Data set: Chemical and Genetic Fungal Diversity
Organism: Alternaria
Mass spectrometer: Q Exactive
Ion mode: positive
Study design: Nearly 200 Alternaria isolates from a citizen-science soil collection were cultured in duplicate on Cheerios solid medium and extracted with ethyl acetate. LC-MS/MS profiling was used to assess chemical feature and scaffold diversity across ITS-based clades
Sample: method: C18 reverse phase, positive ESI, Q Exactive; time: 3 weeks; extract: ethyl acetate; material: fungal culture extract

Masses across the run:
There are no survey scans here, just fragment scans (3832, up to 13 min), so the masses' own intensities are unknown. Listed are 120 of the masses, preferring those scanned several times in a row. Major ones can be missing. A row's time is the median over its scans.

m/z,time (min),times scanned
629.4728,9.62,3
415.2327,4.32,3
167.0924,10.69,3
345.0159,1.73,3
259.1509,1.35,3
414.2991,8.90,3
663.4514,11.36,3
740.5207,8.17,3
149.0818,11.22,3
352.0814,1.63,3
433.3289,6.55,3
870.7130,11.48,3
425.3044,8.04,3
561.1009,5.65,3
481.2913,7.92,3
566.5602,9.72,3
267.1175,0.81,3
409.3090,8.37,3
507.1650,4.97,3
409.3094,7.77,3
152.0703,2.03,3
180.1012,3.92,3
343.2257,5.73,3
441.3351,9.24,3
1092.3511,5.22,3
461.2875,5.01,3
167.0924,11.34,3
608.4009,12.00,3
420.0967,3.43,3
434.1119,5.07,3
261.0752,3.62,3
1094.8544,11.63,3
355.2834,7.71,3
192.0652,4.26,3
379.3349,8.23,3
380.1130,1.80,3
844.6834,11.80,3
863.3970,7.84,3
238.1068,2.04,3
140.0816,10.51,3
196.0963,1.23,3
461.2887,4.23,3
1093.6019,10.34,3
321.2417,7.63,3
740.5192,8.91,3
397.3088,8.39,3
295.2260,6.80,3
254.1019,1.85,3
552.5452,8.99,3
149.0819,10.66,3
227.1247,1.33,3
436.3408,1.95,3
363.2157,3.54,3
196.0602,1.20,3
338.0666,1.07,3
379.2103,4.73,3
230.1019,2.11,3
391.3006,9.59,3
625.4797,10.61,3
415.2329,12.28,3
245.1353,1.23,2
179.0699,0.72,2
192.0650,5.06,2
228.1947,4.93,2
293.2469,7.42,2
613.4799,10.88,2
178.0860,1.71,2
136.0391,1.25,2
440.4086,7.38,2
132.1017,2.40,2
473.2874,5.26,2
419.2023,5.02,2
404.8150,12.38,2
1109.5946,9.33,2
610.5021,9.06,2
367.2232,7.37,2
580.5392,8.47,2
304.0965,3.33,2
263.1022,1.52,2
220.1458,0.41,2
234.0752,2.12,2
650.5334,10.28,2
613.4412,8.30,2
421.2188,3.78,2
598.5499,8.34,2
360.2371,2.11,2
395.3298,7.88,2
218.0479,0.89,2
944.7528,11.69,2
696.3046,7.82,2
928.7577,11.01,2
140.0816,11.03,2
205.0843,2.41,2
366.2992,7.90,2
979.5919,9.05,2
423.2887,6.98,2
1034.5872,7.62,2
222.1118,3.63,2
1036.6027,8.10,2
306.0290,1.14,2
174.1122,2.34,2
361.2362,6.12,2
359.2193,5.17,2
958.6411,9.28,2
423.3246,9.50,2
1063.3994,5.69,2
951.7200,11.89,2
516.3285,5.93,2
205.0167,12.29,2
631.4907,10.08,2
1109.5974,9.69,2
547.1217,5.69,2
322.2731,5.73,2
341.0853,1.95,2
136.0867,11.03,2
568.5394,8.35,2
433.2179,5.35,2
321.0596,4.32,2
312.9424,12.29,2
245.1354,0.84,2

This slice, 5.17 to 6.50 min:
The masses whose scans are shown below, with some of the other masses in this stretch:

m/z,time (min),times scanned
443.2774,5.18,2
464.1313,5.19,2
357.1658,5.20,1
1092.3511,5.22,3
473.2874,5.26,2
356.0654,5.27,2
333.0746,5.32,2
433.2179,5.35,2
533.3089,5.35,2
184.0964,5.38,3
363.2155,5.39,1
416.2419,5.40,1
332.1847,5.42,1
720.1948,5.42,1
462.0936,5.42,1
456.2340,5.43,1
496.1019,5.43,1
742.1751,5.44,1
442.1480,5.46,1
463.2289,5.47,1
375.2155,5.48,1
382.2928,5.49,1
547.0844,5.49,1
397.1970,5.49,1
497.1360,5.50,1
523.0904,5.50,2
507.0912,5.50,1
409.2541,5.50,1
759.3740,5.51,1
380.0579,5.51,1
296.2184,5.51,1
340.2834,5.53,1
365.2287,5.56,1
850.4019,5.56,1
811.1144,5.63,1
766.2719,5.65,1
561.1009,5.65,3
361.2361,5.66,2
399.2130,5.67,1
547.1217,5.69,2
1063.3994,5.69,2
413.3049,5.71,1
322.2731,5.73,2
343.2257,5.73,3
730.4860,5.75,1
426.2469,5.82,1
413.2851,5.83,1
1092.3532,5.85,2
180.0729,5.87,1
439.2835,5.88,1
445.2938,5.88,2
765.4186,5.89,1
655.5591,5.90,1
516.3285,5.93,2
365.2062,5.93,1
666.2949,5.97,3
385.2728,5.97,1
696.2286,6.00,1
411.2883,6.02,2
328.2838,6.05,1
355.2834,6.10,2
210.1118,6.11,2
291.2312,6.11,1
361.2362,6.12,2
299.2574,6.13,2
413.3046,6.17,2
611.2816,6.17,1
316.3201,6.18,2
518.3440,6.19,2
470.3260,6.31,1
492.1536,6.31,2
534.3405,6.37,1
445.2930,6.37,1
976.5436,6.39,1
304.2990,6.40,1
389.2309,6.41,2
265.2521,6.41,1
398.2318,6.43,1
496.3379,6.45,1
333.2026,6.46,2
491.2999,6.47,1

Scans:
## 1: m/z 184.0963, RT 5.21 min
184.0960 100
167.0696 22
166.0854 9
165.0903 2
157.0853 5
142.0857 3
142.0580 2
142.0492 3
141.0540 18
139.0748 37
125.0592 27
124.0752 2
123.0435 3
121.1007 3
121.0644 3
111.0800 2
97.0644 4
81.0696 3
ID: Likely formula C9H13NO3 ([M+H]+, ion C9H14NO3+). (p = 0.91).
Ranked candidates for C9H13NO3 [M+H]+: 15% 3-Aipta, CC(=O)C1=C(O)C(C(C)C)NC1=O | 85% something else
Annotated peaks: 81.0696 = C6H9+ loss of C3H5NO3 | 97.0644 = C6H9O+ loss of C3H5NO2 | 111.0800 = C7H11O+ loss of C2H3NO2 | 121.0644 = C8H9O+ loss of CH5NO2 | 123.0435 = C7H7O2+ loss of C2H7NO | 124.0752 = C7H10NO+ loss of C2H4O2 | 125.0592 = C7H9O2+ loss of C2H5NO | 139.0748 = C8H11O2+ loss of CH3NO | 141.0540 = C7H9O3+ loss of C2H5N | 142.0492 = C6H8NO3+ loss of C3H6 | 142.0857 = C7H12NO2+ loss of C2H2O | 157.0853 = C8H13O3+ loss of HCN | 166.0854 = C9H12NO2+ loss of H2O | 167.0696 = C9H11O3+ loss of NH3 | 184.0960 = precursor

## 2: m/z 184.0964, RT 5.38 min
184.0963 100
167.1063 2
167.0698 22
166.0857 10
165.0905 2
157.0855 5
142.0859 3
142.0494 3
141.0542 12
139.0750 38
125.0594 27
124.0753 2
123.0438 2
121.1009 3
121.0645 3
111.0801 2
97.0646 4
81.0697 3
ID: Likely formula C9H13NO3 ([M+H]+, ion C9H14NO3+). (p = 0.92).
Ranked candidates for C9H13NO3 [M+H]+: 15% 3-Aipta, CC(=O)C1=C(O)C(C(C)C)NC1=O | 85% something else
Annotated peaks: 81.0697 = C6H9+ loss of C3H5NO3 | 97.0646 = C6H9O+ loss of C3H5NO2 | 111.0801 = C7H11O+ loss of C2H3NO2 | 121.0645 = C8H9O+ loss of CH5NO2 | 123.0438 = C7H7O2+ loss of C2H7NO | 124.0753 = C7H10NO+ loss of C2H4O2 | 125.0594 = C7H9O2+ loss of C2H5NO | 139.0750 = C8H11O2+ loss of CH3NO | 141.0542 = C7H9O3+ loss of C2H5N | 142.0494 = C6H8NO3+ loss of C3H6 | 142.0859 = C7H12NO2+ loss of C2H2O | 157.0855 = C8H13O3+ loss of HCN | 166.0857 = C9H12NO2+ loss of H2O | 167.0698 = C9H11O3+ loss of NH3 | 184.0963 = precursor

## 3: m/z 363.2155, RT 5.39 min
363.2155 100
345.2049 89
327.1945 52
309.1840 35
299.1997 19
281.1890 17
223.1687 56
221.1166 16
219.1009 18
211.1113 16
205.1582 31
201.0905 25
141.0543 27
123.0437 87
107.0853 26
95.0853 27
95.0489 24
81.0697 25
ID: Likely formula C21H30O5 ([M+H]+, ion C21H31O5+). (p = 0.97).
Ranked candidates for C21H30O5 [M+H]+: 8% Tricycloalternarene K, CC(CCCC(C)C1=CCC2(C)OC3=C(CC12)C(=O)CCC3O)C(=O)O | 4% CC(CCCC(C)C1=CCC2(C)OC3=C(CC12)C(=O)C(O)CC3)C(=O)O | 3% CC(C=O)=CCCC(C)C1=CCC(C)(O)C1CC1=C(O)CCC(O)C1=O | 85% something else
Annotated peaks: 81.0697 = C6H9+ | 95.0489 = C6H7O+ | 95.0853 = C7H11+ | 107.0853 = C8H11+ | 123.0437 = C7H7O2+ | 141.0543 = C7H9O3+ | 201.0905 = C13H13O2+ loss of C8H18O3 | 205.1582 = C14H21O+ loss of C7H10O4 | 219.1009 = C13H15O3+ loss of C8H16O2 | 221.1166 = C13H17O3+ loss of C8H14O2 | 223.1687 = C14H23O2+ loss of C7H8O3 | 281.1890 = C20H25O+ | 299.1997 = C20H27O2+ loss of CH2O2 + H2O | 309.1840 = C21H25O2+ loss of 3 H2O | 327.1945 = C21H27O3+ loss of 2 H2O | 345.2049 = C21H29O4+ loss of H2O | 363.2155 = precursor

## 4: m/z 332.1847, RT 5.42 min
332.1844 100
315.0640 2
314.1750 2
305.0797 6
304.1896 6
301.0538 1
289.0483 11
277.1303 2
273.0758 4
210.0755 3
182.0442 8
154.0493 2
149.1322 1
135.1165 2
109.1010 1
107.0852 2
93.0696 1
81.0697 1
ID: The ion is C19H26NO4+. (p = 0.93).
Annotated peaks: 81.0697 = C6H9+ | 93.0696 = C7H9+ | 107.0852 = C8H11+ | 109.1010 = C8H13+ | 135.1165 = C10H15+ loss of C9H11NO4 | 149.1322 = C11H17+ loss of C8H9NO4 | 154.0493 = C7H8NO3+ loss of C12H18O | 182.0442 = C8H8NO4+ loss of C11H18 | 210.0755 = C10H12NO4+ loss of C9H14 | 277.1303 = C15H19NO4+• | 304.1896 = C18H26NO3+ loss of CO | 314.1750 = C19H24NO3+ loss of H2O | 332.1844 = precursor

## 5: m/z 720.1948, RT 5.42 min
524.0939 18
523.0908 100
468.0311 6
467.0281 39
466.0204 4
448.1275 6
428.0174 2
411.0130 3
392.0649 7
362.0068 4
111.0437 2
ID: No confident match or formula.

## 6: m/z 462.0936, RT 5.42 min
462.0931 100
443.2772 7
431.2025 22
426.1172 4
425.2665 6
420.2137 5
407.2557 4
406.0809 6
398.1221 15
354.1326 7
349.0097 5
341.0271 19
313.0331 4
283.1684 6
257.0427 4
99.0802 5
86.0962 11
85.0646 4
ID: Losses from the precursor: HCl to 426.1172. Fragments with one fitting formula: 99.0802 C6H11O+, 86.0962 C5H12N+, 85.0646 C5H9O+. Often a marker: 86.0962 (leucine or isoleucine immonium); isomers are possible.

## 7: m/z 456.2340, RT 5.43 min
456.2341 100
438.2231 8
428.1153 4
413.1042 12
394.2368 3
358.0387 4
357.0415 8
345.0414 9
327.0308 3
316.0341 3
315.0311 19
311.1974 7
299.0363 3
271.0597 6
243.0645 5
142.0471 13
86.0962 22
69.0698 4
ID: Likely formula C24H35NO6 ([M+Na]+, ion C24H35NNaO6+).

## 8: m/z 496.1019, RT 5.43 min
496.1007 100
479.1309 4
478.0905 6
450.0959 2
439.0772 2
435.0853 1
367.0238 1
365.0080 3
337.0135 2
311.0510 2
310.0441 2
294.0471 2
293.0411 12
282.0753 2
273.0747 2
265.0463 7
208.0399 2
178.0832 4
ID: Losses from the precursor: H2O to 478.0905, CH2O2 to 450.0959. Candidate ion formulas, none certain: C23H23NNaO8S+, score 0.73. The first would be C23H23NO8S as [M+Na]+. Assuming C23H23NNaO8S+: assigned ions: 478.0905 C23H21NNaO7S+, 450.0959 C22H21NNaO6S+, 435.0853 C22H20NaO6S+, 367.0238 C17H12NaO6S+, 365.0080 C17H10NaO6S+, 337.0135 C16H10NaO5S+, 282.0753 C16H12NO4+, 273.0747 C15H13O5+, 265.0463 C14H10NaO4+, 208.0399 C8H11NNaO2S+, 178.0832 C8H13NNaO2+.

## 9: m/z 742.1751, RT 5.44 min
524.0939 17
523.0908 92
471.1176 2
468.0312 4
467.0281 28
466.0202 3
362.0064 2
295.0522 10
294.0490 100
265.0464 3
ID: Candidate ion formulas, none certain: C22H42NNaO23P+, score 0.13.

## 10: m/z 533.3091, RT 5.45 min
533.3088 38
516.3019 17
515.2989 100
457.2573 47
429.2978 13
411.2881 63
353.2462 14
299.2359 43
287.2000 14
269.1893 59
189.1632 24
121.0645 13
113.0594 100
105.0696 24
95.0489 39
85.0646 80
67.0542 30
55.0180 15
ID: The ion is C30H45O8+. (p = 0.99).
Annotated peaks: 55.0180 = C3H3O+ | 67.0542 = C5H7+ | 85.0646 = C5H9O+ | 95.0489 = C6H7O+ | 105.0696 = C8H9+ | 113.0594 = C6H9O2+ | 121.0645 = C8H9O+ | 189.1632 = C14H21+ | 269.1893 = C19H25O+ | 287.2000 = C19H27O2+ | 299.2359 = C21H31O+ | 353.2462 = C24H33O2+ loss of C6H12O6 | 411.2881 = C27H39O3+ loss of C3H6O5 | 429.2978 = C27H41O4+ loss of C3H4O4 | 457.2573 = C27H37O6+ loss of C3H8O2 | 515.2989 = C30H43O7+ loss of H2O | 533.3088 = precursor

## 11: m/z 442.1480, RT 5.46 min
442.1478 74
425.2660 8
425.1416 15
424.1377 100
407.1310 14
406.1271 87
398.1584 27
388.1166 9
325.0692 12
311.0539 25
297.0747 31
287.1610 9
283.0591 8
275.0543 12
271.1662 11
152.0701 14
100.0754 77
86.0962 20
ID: Tentative composition C23H24NO8+. (p = 0.63).
Annotated peaks: 86.0962 = C5H12N+ | 100.0754 = C5H10NO+ | 152.0701 = C8H10NO2+ | 275.0543 = C14H11O6+ loss of C9H13NO2 | 283.0591 = C16H11O5+ loss of C7H13NO3 | 297.0747 = C17H13O5+ loss of C6H11NO3 | 311.0539 = C17H11O6+ loss of C6H13NO2 | 325.0692 = C18H13O6+ loss of C5H11NO2 | 388.1166 = C23H18NO5+ loss of 3 H2O | 398.1584 = C22H24NO6+ loss of CO2 | 406.1271 = C23H20NO6+ loss of 2 H2O | 424.1377 = C23H22NO7+ loss of H2O | 442.1478 = precursor

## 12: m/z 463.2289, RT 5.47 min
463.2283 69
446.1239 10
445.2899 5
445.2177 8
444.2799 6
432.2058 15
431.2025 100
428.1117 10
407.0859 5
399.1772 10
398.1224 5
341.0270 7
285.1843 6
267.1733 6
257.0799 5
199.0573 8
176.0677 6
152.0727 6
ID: Losses from the precursor: CH4O to 431.2025.

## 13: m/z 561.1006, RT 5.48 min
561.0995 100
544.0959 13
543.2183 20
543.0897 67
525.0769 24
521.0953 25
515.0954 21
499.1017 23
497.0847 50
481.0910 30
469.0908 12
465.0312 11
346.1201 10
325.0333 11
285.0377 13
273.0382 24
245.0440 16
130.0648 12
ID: Likely formula C29H20O12 ([M+H]+, ion C29H21O12+). (p = 0.92).
Ranked candidates for C29H20O12 [M+H]+: 13% Alternarlactone B, COc1cc(O)c2c(c1)C1=CC(=O)C3(O)Oc4c(O)cc5oc(=O)c6c(O)cc(OC)cc6c5c4C3C1(C)OC2=O | 10% Verrulactone E, COc1cc(O)c2c(c1)C1=CC(=O)C3(O)c4c(OC)cc(O)c5c(=O)oc6cc(O)c(O)c(c6c45)C3C1(C)OC2=O | 77% something else
Annotated peaks: 245.0440 = C13H9O5+ | 273.0382 = C14H9O6+ | 325.0333 = C17H9O7+ | 469.0908 = C27H17O8+ loss of C2H4O4 | 481.0910 = C28H17O8+ loss of CH4O4 | 497.0847 = C28H17O9+ loss of CH2O2 + H2O | 499.1017 = C28H19O9+ loss of CH2O3 | 515.0954 = C28H19O10+ loss of CH2O2 | 543.0897 = C29H19O11+ loss of H2O | 561.0995 = precursor

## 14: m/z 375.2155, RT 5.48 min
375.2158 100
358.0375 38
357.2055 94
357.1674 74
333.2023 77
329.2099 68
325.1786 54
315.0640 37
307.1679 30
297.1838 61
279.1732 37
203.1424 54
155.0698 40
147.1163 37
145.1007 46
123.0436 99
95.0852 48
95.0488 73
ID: Likely formula C22H30O5 ([M+H]+, ion C22H31O5+). (p = 0.86). Likely class: Prenol lipids.
Annotated peaks: 95.0488 = C6H7O+ | 95.0852 = C7H11+ | 123.0436 = C7H7O2+ | 145.1007 = C11H13+ | 147.1163 = C11H15+ | 155.0698 = C8H11O3+ | 203.1424 = C14H19O+ loss of C8H12O4 | 279.1732 = C20H23O+ | 297.1838 = C20H25O2+ loss of C2H6O3 | 307.1679 = C21H23O2+ | 325.1786 = C21H25O3+ | 329.2099 = C21H29O3+ loss of CH2O2 | 357.2055 = C22H29O4+ loss of H2O | 375.2158 = precursor

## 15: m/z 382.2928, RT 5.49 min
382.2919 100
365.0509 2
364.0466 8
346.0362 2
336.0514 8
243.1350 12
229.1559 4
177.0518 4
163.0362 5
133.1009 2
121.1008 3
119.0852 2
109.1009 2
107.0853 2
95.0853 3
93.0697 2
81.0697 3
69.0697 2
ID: Fragments with one fitting formula: 133.1009 C10H13+, 121.1008 C9H13+, 119.0852 C9H11+, 109.1009 C8H13+, 107.0853 C8H11+, 95.0853 C7H11+, 93.0697 C7H9+, 81.0697 C6H9+, 69.0697 C5H9+.

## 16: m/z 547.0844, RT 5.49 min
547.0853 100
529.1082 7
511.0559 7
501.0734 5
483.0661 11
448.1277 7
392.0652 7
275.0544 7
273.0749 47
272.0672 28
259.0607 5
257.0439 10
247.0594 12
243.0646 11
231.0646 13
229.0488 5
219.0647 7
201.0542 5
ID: Likely formula C28H18O12 ([M+H]+, ion C28H19O12+). (p = 0.90).
Annotated peaks: 201.0542 = C12H9O3+ | 219.0647 = C12H11O4+ | 229.0488 = C13H9O4+ | 231.0646 = C13H11O4+ | 243.0646 = C14H11O4+ | 247.0594 = C13H11O5+ | 257.0439 = C14H9O5+ | 272.0672 = C15H12O5+• | 275.0544 = C14H11O6+ | 547.0853 = precursor

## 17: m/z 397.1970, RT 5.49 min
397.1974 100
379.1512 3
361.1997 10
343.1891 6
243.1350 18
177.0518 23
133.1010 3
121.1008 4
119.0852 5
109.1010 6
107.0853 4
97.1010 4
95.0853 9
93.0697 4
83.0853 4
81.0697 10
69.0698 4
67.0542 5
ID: Elutes with scan 14, and the two masses fit one molecule, C22H30O5, as [M+H]+ there and [M+Na]+ here. The ion is then C22H30NaO5+.
Annotated peaks: 67.0542 = C5H7+ | 69.0698 = C5H9+ | 81.0697 = C6H9+ | 83.0853 = C6H11+ | 93.0697 = C7H9+ | 95.0853 = C7H11+ | 97.1010 = C7H13+ | 107.0853 = C8H11+ | 109.1010 = C8H13+ | 119.0852 = C9H11+ | 121.1008 = C9H13+ | 133.1010 = C10H13+ | 177.0518 = C8H10NaO3+ | 243.1350 = C14H20NaO2+ loss of C8H10O3 | 343.1891 = C21H27O4+ loss of CH3NaO | 361.1997 = C21H29O5+ loss of CHNa | 397.1974 = precursor

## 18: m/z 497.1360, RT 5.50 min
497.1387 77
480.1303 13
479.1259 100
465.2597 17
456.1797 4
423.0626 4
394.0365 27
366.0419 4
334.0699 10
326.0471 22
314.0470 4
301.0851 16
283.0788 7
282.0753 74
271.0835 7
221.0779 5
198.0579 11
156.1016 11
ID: Losses from the precursor: H2O to 479.1259. Candidate ion formulas, none certain: C25H25N2O7S+, score 0.64. Assuming C25H25N2O7S+: fragment formulas: 479.1259 C25H23N2O6S+, 394.0365 C20H12NO6S+, 366.0419 C19H12NO5S+, 334.0699 C19H12NO5+, 326.0471 C17H12NO4S+, 314.0470 C16H12NO4S+, 282.0753 C16H12NO4+, 198.0579 C9H12NO2S+, 156.1016 C8H14NO2+.

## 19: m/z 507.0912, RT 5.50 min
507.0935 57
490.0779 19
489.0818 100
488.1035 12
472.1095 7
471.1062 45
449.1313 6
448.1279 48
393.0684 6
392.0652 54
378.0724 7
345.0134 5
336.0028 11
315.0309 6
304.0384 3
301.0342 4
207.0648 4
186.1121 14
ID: Tentative composition C26H19O11+. A better scan would help confirm this.

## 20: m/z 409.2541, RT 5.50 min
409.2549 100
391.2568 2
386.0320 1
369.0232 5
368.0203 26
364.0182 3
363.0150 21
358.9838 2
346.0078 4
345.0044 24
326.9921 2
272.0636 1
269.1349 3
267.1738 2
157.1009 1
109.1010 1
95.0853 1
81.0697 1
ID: Fragments with one fitting formula: 109.1010 C8H13+, 95.0853 C7H11+.

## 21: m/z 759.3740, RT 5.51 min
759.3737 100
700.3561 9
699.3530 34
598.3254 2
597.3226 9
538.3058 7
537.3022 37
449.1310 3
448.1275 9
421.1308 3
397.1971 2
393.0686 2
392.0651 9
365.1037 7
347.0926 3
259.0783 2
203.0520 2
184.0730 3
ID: Losses from the precursor: C2H4O2 to 699.3530, C6H10O5 to 597.3226.

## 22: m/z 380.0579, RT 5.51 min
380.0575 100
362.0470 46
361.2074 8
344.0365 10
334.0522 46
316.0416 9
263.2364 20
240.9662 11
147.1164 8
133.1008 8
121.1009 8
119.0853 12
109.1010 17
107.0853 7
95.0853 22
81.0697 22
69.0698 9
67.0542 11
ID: Losses from the precursor: H2O to 362.0470, 2 H2O to 344.0365, CH2O2 to 334.0522, CH2O2 + H2O to 316.0416. Candidate ion formulas, none certain: C14H15NNaO10+, score 0.68; C20H14NO5S+, score 0.31. The first would be C14H15NO10 as [M+Na]+. Assuming C14H15NNaO10+: fragment formulas: 362.0470 C14H13NNaO9+, 334.0522 C13H13NNaO8+, 316.0416 C13H11NNaO7+, 133.1008 C10H13+, 121.1009 C9H13+, 119.0853 C9H11+, 109.1010 C8H13+, 107.0853 C8H11+, 95.0853 C7H11+, 81.0697 C6H9+, 69.0698 C5H9+, 67.0542 C5H7+.

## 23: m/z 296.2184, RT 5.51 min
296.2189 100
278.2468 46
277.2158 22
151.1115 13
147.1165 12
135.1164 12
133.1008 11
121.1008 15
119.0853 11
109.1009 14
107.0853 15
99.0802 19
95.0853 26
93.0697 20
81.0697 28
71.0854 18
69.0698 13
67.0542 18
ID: Fragments with one fitting formula: 99.0802 C6H11O+, 95.0853 C7H11+, 93.0697 C7H9+, 81.0697 C6H9+, 71.0854 C5H11+, 69.0698 C5H9+, 67.0542 C5H7+.

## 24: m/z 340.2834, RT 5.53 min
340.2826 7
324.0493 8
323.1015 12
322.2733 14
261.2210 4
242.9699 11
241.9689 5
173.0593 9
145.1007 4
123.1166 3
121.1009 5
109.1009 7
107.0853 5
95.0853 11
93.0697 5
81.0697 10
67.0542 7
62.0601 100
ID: Likely formula C20H37NO3 ([M+H]+, ion C20H38NO3+). (p = 0.82). Likely class: Organonitrogen compounds.
Annotated peaks: 62.0601 = C2H8NO+ | 67.0542 = C5H7+ | 81.0697 = C6H9+ | 93.0697 = C7H9+ | 95.0853 = C7H11+ | 107.0853 = C8H11+ | 109.1009 = C8H13+ | 121.1009 = C9H13+ | 261.2210 = C18H29O+ | 322.2733 = C20H36NO2+ loss of H2O | 340.2826 = precursor

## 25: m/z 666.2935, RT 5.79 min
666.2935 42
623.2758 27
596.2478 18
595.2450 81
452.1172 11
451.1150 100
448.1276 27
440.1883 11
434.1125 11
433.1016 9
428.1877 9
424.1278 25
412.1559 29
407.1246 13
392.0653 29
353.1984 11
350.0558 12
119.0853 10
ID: Fragments with one fitting formula: 119.0853 C9H11+.

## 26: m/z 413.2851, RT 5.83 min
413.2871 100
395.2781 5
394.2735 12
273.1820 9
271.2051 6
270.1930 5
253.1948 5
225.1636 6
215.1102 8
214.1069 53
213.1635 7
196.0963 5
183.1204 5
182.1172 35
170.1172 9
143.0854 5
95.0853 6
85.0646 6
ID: Fragments with one fitting formula: 170.1172 C9H16NO2+, 143.0854 C11H11+, 95.0853 C7H11+, 85.0646 C5H9O+. Candidate ion formulas, none certain: C18H41N2O8+, score 0.14.

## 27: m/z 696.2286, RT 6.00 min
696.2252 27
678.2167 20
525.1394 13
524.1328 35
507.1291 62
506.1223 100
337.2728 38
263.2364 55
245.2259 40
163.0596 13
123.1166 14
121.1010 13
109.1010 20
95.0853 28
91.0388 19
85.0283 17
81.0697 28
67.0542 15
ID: Losses from the precursor: H2O to 678.2167. Fragments with one fitting formula: 163.0596 C6H11O5+, 123.1166 C9H15+, 121.1010 C9H13+, 109.1010 C8H13+, 95.0853 C7H11+, 91.0388 C3H7O3+, 85.0283 C4H5O2+, 81.0697 C6H9+, 67.0542 C5H7+.

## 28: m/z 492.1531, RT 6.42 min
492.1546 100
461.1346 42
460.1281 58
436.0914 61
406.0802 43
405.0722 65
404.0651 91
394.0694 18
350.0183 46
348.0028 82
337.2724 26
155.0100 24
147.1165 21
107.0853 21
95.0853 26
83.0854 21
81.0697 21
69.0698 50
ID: Losses from the precursor: CH4O to 460.1281, C4H8 to 436.0914. Fragments with one fitting formula: 147.1165 C11H15+, 107.0853 C8H11+, 95.0853 C7H11+, 83.0854 C6H11+, 81.0697 C6H9+, 69.0698 C5H9+.

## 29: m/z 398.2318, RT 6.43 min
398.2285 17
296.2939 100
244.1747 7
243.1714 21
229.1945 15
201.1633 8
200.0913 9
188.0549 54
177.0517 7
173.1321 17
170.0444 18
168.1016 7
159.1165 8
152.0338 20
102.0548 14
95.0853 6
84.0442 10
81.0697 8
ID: The ion is C24H32NO4+. Possibly formed in the source. Much of the strong signal is not assigned to this ion.

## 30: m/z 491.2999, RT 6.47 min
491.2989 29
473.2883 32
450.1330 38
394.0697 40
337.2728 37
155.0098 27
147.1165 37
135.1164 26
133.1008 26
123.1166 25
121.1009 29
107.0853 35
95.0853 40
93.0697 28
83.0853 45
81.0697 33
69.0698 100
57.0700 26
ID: The ion is C28H43O7+. A better scan would help confirm this. (p = 0.91).
Annotated peaks: 57.0700 = C4H9+ | 69.0698 = C5H9+ | 81.0697 = C6H9+ | 83.0853 = C6H11+ | 93.0697 = C7H9+ | 95.0853 = C7H11+ | 107.0853 = C8H11+ | 121.1009 = C9H13+ | 123.1166 = C9H15+ | 133.1008 = C10H13+ | 135.1164 = C10H15+ | 147.1165 = C11H15+ | 337.2728 = C21H37O3+ loss of C7H6O4 | 473.2883 = C28H41O6+ loss of H2O | 491.2989 = precursor

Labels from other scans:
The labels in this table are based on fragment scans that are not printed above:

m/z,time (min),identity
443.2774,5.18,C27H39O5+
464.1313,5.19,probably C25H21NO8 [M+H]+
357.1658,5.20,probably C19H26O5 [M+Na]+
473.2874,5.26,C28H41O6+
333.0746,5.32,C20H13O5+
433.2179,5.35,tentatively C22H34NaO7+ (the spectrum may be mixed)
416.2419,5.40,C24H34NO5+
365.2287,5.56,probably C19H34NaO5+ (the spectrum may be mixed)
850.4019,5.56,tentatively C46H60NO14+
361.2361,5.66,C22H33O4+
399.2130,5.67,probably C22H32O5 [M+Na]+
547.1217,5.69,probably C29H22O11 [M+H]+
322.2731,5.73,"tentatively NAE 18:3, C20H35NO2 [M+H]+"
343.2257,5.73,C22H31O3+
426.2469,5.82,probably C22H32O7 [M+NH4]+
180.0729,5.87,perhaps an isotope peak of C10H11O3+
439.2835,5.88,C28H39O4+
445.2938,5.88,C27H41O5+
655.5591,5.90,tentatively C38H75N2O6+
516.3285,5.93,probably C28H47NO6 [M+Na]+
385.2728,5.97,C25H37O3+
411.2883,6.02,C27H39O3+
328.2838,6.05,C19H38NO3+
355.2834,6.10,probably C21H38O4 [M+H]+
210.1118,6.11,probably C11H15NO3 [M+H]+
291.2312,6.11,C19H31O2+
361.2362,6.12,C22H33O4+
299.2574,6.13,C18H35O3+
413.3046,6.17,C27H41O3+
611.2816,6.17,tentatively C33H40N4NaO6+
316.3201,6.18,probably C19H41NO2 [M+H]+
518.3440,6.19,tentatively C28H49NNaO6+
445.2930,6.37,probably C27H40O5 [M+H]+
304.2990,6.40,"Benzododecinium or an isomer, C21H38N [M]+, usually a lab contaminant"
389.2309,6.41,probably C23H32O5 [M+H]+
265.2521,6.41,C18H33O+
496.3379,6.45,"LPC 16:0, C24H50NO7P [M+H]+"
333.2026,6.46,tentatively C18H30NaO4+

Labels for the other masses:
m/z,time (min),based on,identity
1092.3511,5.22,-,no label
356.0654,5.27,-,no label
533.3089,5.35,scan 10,C30H45O8+
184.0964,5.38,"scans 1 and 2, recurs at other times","probably C9H13NO3 [M+H]+ (perhaps background, or a peak's tail)"
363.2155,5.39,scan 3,probably C21H30O5 [M+H]+
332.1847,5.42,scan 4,C19H26NO4+
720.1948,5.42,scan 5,no label
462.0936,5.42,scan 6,no label
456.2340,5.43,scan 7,probably C24H35NO6 [M+Na]+
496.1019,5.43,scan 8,no label
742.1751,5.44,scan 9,no label
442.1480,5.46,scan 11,tentatively C23H24NO8+
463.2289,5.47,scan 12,no label
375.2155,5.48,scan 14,probably C22H30O5 [M+H]+
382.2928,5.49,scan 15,no label
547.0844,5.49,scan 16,probably C28H18O12 [M+H]+
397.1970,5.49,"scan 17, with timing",probably [M+Na]+ of the molecule that gives 375.2155 (C22H30O5)
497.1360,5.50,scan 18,no label
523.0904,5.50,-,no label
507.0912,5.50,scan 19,tentatively C26H19O11+
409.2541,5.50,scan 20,no label
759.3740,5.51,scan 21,no label
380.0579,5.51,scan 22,no label
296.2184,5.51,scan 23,no label
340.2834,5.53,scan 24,probably C20H37NO3 [M+H]+
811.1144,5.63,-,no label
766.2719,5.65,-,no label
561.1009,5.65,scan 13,probably C29H20O12 [M+H]+
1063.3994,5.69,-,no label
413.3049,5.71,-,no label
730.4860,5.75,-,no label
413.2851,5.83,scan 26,no label
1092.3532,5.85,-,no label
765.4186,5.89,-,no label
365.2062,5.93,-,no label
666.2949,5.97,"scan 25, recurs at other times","no label (perhaps background, or a peak's tail)"
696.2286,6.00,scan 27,no label
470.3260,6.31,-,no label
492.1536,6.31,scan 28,no label
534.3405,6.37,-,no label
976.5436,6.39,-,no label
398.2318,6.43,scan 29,probably C24H32NO4+ (the spectrum may be mixed)
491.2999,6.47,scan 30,probably C28H43O7+

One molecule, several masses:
- At 5.48 min, 2 masses probably come from one molecule, C22H30O5: 375.2155 [M+H]+ and 397.1970 [M+Na]+.